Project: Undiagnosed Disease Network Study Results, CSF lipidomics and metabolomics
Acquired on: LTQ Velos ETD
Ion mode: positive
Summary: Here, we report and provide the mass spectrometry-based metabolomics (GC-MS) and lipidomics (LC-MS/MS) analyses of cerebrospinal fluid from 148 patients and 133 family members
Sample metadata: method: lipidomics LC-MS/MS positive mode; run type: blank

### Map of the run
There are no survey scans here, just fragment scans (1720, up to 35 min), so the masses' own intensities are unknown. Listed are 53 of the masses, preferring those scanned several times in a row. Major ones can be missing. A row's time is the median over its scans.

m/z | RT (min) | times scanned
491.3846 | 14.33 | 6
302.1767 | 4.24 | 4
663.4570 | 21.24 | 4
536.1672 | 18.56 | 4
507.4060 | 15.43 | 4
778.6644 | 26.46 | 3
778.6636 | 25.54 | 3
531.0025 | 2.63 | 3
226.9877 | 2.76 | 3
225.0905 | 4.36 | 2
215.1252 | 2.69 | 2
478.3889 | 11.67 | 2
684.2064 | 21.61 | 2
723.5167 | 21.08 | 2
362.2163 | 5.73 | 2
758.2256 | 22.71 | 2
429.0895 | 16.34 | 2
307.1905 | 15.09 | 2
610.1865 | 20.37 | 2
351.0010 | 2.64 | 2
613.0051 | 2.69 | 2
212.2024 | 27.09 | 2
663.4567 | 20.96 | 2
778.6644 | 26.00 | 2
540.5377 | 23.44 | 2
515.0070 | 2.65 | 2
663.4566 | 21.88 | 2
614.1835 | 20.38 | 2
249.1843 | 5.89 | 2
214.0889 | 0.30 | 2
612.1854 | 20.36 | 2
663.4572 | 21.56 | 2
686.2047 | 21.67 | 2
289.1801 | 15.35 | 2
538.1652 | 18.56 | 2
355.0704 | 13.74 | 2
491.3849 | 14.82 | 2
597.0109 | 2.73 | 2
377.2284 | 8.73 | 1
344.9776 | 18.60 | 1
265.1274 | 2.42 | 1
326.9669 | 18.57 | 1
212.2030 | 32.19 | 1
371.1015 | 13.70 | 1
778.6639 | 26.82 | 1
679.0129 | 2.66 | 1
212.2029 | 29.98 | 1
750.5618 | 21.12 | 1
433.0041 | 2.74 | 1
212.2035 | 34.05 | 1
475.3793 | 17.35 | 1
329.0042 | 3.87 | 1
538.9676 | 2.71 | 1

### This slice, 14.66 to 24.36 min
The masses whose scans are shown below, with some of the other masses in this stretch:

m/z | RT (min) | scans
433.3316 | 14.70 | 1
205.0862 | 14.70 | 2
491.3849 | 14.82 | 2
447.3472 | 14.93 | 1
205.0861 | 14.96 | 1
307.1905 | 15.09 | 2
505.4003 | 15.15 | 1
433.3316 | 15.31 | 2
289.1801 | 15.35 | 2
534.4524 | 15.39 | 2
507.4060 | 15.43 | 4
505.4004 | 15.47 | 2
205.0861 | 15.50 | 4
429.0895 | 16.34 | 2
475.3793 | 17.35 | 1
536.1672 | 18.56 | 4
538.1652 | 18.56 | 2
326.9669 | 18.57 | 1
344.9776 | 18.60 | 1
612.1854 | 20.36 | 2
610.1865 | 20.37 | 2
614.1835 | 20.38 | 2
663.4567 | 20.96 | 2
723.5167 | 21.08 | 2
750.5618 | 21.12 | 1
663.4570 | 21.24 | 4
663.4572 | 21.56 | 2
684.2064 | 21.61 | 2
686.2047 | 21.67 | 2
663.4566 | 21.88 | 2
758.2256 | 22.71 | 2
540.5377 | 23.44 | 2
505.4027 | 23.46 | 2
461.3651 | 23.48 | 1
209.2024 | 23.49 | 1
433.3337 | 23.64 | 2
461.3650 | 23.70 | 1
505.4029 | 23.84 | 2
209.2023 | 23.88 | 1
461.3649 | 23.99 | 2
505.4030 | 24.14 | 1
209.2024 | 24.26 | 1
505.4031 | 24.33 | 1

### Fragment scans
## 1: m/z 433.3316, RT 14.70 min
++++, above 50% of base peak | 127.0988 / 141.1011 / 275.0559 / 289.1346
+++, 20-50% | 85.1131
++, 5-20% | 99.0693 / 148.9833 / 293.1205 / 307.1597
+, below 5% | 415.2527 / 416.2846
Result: Best ion formula, uncertain: C27H45O4+. A better scan would help confirm this. Much of the strong signal is not assigned to this ion.

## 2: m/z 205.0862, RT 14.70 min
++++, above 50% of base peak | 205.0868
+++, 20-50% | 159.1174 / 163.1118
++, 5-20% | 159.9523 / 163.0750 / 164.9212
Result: Best ion formula, uncertain: C12H13O3+. A better scan would help confirm this.

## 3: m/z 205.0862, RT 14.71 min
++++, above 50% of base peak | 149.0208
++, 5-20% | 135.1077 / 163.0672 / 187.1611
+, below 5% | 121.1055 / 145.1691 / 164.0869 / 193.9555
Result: Best ion formula, uncertain: C12H13O3+. A better scan would help confirm this. Much of the strong signal is not assigned to this ion.

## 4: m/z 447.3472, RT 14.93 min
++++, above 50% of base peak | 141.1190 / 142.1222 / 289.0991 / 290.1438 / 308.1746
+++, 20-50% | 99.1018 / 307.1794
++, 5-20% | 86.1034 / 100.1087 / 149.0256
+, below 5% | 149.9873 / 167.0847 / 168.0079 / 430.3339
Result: Composition C28H47O4+; not identified further. A better scan would help confirm this. Much of the strong signal is not assigned to this ion.

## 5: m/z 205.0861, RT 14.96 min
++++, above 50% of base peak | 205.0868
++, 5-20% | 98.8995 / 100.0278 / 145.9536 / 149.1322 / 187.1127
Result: Best ion formula, uncertain: C12H13O3+. A better scan would help confirm this.

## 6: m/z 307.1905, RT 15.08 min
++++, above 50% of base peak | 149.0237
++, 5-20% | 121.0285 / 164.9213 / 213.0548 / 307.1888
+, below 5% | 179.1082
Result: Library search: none. Candidate ion formulas, none certain: C18H27O4+ 0.83. The first would be C18H26O4 as [M+H]+. Under C18H27O4+: assigned ions: 149.0237 C8H5O3+, 121.0285 C7H5O2+.

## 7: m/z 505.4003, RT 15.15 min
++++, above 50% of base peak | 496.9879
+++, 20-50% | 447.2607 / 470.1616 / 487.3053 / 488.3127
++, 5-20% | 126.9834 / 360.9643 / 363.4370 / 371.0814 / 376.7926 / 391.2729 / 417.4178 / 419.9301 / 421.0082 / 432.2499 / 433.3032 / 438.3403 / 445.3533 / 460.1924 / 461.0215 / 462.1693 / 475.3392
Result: Best ion formula, uncertain: C30H53N2O4+. A better scan would help confirm this. Much of the strong signal is not assigned to this ion.

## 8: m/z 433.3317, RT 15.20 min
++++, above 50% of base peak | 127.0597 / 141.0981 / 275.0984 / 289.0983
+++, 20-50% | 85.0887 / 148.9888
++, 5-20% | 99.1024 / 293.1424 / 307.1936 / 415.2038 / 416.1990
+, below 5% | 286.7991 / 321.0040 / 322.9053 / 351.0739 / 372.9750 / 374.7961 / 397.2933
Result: Best ion formula, uncertain: C27H45O4+. A better scan would help confirm this. Much of the strong signal is not assigned to this ion.

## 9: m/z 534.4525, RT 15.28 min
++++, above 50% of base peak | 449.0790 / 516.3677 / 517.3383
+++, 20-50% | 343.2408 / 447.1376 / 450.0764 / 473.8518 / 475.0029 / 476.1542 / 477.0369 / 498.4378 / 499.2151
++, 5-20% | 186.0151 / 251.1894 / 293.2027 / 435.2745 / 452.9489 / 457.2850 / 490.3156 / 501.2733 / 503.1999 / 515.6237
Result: Best ion formula, uncertain: C33H60NO4+. A better scan would help confirm this. Much of the strong signal is not assigned to this ion.

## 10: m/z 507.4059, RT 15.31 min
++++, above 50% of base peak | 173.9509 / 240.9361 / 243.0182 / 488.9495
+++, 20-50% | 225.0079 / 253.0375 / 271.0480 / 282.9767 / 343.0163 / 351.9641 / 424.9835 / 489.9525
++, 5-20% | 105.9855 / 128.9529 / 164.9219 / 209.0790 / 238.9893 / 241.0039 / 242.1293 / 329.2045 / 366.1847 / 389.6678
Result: Best ion formula, uncertain: C30H53N2O4+. The selected precursor is its M+2 isotope peak.

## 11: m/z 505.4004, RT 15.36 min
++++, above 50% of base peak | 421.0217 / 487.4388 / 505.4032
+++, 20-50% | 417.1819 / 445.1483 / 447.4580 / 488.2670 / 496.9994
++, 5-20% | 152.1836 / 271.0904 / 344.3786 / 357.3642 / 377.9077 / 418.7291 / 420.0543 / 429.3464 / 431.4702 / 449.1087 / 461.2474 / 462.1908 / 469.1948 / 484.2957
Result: Best ion formula, uncertain: C30H53N2O4+. A better scan would help confirm this. Much of the strong signal is not assigned to this ion.

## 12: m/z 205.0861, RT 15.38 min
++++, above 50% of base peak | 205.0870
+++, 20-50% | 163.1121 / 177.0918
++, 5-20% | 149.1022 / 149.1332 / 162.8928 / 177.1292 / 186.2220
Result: Best ion formula, uncertain: C12H13O3+. A better scan would help confirm this.

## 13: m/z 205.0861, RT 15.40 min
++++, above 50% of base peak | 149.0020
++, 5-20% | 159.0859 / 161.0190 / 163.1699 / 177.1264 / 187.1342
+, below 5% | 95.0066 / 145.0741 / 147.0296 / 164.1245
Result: Composition C12H13O3+; not identified further. A better scan would help confirm this. Much of the strong signal is not assigned to this ion.

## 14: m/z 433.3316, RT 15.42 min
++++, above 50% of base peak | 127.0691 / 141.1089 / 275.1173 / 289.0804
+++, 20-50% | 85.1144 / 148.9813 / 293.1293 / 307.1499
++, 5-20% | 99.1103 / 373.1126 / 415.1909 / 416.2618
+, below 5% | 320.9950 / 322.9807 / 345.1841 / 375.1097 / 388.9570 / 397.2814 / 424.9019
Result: Best ion formula, uncertain: C27H45O4+. A better scan would help confirm this. Much of the strong signal is not assigned to this ion.

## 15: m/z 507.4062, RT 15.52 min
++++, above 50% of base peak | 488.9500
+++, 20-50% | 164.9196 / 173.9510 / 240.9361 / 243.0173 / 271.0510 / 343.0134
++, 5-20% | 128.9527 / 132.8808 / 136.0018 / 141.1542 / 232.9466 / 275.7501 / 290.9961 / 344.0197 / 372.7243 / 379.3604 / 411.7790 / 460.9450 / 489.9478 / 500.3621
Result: Best ion formula, uncertain: C30H53N2O4+. The selected precursor is its M+2 isotope peak.

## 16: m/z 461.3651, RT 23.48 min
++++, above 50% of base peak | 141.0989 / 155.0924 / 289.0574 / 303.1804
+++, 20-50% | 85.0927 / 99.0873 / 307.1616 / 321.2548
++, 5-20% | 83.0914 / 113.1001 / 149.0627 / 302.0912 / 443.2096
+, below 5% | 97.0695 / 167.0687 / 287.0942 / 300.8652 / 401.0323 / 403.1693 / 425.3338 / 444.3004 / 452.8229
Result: Best ion formula, uncertain: C29H49O4+. A better scan would help confirm this. Much of the strong signal is not assigned to this ion.

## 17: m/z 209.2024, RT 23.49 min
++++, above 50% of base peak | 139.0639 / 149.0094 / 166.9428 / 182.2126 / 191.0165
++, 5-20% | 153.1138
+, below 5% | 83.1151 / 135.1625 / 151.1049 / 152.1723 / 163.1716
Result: Composition C13H25N2+; not identified further. A better scan would help confirm this. Much of the strong signal is not assigned to this ion.

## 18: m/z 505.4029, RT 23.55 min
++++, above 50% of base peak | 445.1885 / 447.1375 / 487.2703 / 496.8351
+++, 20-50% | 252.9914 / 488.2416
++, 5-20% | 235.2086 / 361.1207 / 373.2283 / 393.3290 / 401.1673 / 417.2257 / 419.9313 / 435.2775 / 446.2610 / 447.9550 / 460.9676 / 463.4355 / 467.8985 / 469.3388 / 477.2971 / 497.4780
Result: Best ion formula, uncertain: C30H53N2O4+. A better scan would help confirm this. Much of the strong signal is not assigned to this ion.

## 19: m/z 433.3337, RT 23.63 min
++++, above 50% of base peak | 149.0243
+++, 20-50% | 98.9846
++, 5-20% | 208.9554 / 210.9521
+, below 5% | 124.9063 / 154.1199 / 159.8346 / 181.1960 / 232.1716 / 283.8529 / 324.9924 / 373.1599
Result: Best ion formula, uncertain: C27H45O4+.
Assigned peaks:
  149.0243 = C8H5O3+
Ranked candidates for C27H44O4 [M+H]+:
  2-O-decyl 1-O-nonyl benzene-1,2-dicarboxylate, CCCCCCCCCCOC(=O)c1ccccc1C(=O)OCCCCCCCCC, p=0.16
  not listed, p=0.84

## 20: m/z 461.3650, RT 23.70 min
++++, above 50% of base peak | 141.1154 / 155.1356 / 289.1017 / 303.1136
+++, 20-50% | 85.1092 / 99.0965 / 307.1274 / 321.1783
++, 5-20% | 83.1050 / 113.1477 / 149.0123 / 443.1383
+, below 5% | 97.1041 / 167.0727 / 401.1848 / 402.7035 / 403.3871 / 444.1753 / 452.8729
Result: Best ion formula, uncertain: C29H49O4+. A better scan would help confirm this. Much of the strong signal is not assigned to this ion.

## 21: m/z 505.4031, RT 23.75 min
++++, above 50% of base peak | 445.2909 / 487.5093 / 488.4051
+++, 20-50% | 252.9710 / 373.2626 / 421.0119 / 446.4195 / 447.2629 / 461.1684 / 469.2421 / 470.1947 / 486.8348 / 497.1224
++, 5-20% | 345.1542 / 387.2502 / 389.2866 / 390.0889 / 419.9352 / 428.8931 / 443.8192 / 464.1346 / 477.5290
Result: Best ion formula, uncertain: C30H53N2O4+. A better scan would help confirm this. Much of the strong signal is not assigned to this ion.

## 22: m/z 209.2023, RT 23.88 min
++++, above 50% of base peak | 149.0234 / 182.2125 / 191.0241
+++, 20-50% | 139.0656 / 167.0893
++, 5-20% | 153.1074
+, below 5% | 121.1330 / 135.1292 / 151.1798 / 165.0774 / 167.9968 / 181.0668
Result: Composition C13H25N2+; not identified further. A better scan would help confirm this. Much of the strong signal is not assigned to this ion.

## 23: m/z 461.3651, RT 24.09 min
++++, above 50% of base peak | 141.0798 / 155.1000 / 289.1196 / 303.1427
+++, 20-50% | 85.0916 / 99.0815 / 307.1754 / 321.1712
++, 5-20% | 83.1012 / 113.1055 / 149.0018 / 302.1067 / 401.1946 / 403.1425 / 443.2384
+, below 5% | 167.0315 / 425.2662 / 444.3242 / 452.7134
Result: Best ion formula, uncertain: C29H49O4+. A better scan would help confirm this. Much of the strong signal is not assigned to this ion.

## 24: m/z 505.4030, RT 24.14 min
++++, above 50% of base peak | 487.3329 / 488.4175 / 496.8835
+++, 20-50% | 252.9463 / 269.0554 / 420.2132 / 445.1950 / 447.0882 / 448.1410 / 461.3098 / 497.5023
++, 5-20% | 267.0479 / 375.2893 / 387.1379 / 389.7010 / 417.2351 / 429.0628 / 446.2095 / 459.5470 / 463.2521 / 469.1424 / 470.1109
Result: Best ion formula, uncertain: C30H53N2O4+. A better scan would help confirm this. Much of the strong signal is not assigned to this ion.

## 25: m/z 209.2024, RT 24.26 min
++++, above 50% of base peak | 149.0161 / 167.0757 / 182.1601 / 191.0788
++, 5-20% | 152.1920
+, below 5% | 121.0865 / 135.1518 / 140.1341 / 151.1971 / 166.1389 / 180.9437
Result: Best ion formula, uncertain: C13H25N2+. A better scan would help confirm this. Much of the strong signal is not assigned to this ion.

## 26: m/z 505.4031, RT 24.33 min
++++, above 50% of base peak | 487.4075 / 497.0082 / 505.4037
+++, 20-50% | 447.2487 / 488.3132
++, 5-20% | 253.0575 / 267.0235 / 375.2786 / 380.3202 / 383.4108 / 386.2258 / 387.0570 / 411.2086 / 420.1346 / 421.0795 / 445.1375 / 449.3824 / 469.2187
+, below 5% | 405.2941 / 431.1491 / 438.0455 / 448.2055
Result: Best ion formula, uncertain: C30H53N2O4+. A better scan would help confirm this. Much of the strong signal is not assigned to this ion.

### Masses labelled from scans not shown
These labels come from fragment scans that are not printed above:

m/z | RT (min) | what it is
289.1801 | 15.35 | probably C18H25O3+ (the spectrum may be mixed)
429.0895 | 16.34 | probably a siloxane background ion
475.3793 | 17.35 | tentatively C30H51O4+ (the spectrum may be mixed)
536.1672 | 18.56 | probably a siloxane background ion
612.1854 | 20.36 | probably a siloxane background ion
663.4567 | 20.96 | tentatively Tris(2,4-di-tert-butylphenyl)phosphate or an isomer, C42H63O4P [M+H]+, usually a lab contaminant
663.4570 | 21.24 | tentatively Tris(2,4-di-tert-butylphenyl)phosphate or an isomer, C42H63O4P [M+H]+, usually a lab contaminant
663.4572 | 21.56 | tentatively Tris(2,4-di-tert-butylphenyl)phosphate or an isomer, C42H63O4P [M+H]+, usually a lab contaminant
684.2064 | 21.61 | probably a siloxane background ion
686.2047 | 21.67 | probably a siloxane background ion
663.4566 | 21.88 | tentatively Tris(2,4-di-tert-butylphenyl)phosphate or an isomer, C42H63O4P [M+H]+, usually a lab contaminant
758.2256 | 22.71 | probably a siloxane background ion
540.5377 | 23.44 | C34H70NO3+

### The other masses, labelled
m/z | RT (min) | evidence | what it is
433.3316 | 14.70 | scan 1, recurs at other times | tentatively C27H45O4+ (the spectrum may be mixed) (perhaps background, or a peak's tail)
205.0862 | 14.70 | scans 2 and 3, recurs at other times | tentatively C12H13O3+ (perhaps background, or a peak's tail)
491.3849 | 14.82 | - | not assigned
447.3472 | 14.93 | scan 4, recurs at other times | probably C28H47O4+ (the spectrum may be mixed) (perhaps background, or a peak's tail)
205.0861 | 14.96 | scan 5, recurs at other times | tentatively C12H13O3+ (perhaps background, or a peak's tail)
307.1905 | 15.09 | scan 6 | not assigned
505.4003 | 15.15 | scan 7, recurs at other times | tentatively C30H53N2O4+ (the spectrum may be mixed) (perhaps background, or a peak's tail)
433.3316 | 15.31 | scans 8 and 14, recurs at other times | tentatively C27H45O4+ (the spectrum may be mixed) (perhaps background, or a peak's tail)
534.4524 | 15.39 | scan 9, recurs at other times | tentatively C33H60NO4+ (the spectrum may be mixed) (perhaps background, or a peak's tail)
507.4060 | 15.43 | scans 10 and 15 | perhaps an isotope peak of C30H53N2O4+
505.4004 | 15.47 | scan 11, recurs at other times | tentatively C30H53N2O4+ (the spectrum may be mixed) (perhaps background, or a peak's tail)
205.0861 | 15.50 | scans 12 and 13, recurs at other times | tentatively C12H13O3+ (perhaps background, or a peak's tail)
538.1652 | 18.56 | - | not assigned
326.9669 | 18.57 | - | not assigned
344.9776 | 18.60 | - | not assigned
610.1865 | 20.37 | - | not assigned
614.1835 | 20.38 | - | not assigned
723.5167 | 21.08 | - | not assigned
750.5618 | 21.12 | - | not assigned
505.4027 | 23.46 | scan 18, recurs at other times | tentatively C30H53N2O4+ (the spectrum may be mixed) (perhaps background, or a peak's tail)
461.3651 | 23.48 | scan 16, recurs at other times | tentatively C29H49O4+ (the spectrum may be mixed) (perhaps background, or a peak's tail)
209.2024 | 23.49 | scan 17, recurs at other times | probably C13H25N2+ (the spectrum may be mixed) (perhaps background, or a peak's tail)
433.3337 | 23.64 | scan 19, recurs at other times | tentatively C27H45O4+ (perhaps background, or a peak's tail)
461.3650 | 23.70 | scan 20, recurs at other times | tentatively C29H49O4+ (the spectrum may be mixed) (perhaps background, or a peak's tail)
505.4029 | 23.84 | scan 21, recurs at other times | tentatively C30H53N2O4+ (the spectrum may be mixed) (perhaps background, or a peak's tail)
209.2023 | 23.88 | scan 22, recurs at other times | probably C13H25N2+ (the spectrum may be mixed) (perhaps background, or a peak's tail)
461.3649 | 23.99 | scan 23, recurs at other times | tentatively C29H49O4+ (the spectrum may be mixed) (perhaps background, or a peak's tail)
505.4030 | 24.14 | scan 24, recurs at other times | tentatively C30H53N2O4+ (the spectrum may be mixed) (perhaps background, or a peak's tail)
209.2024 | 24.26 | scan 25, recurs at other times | tentatively C13H25N2+ (the spectrum may be mixed) (perhaps background, or a peak's tail)
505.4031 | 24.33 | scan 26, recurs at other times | tentatively C30H53N2O4+ (the spectrum may be mixed) (perhaps background, or a peak's tail)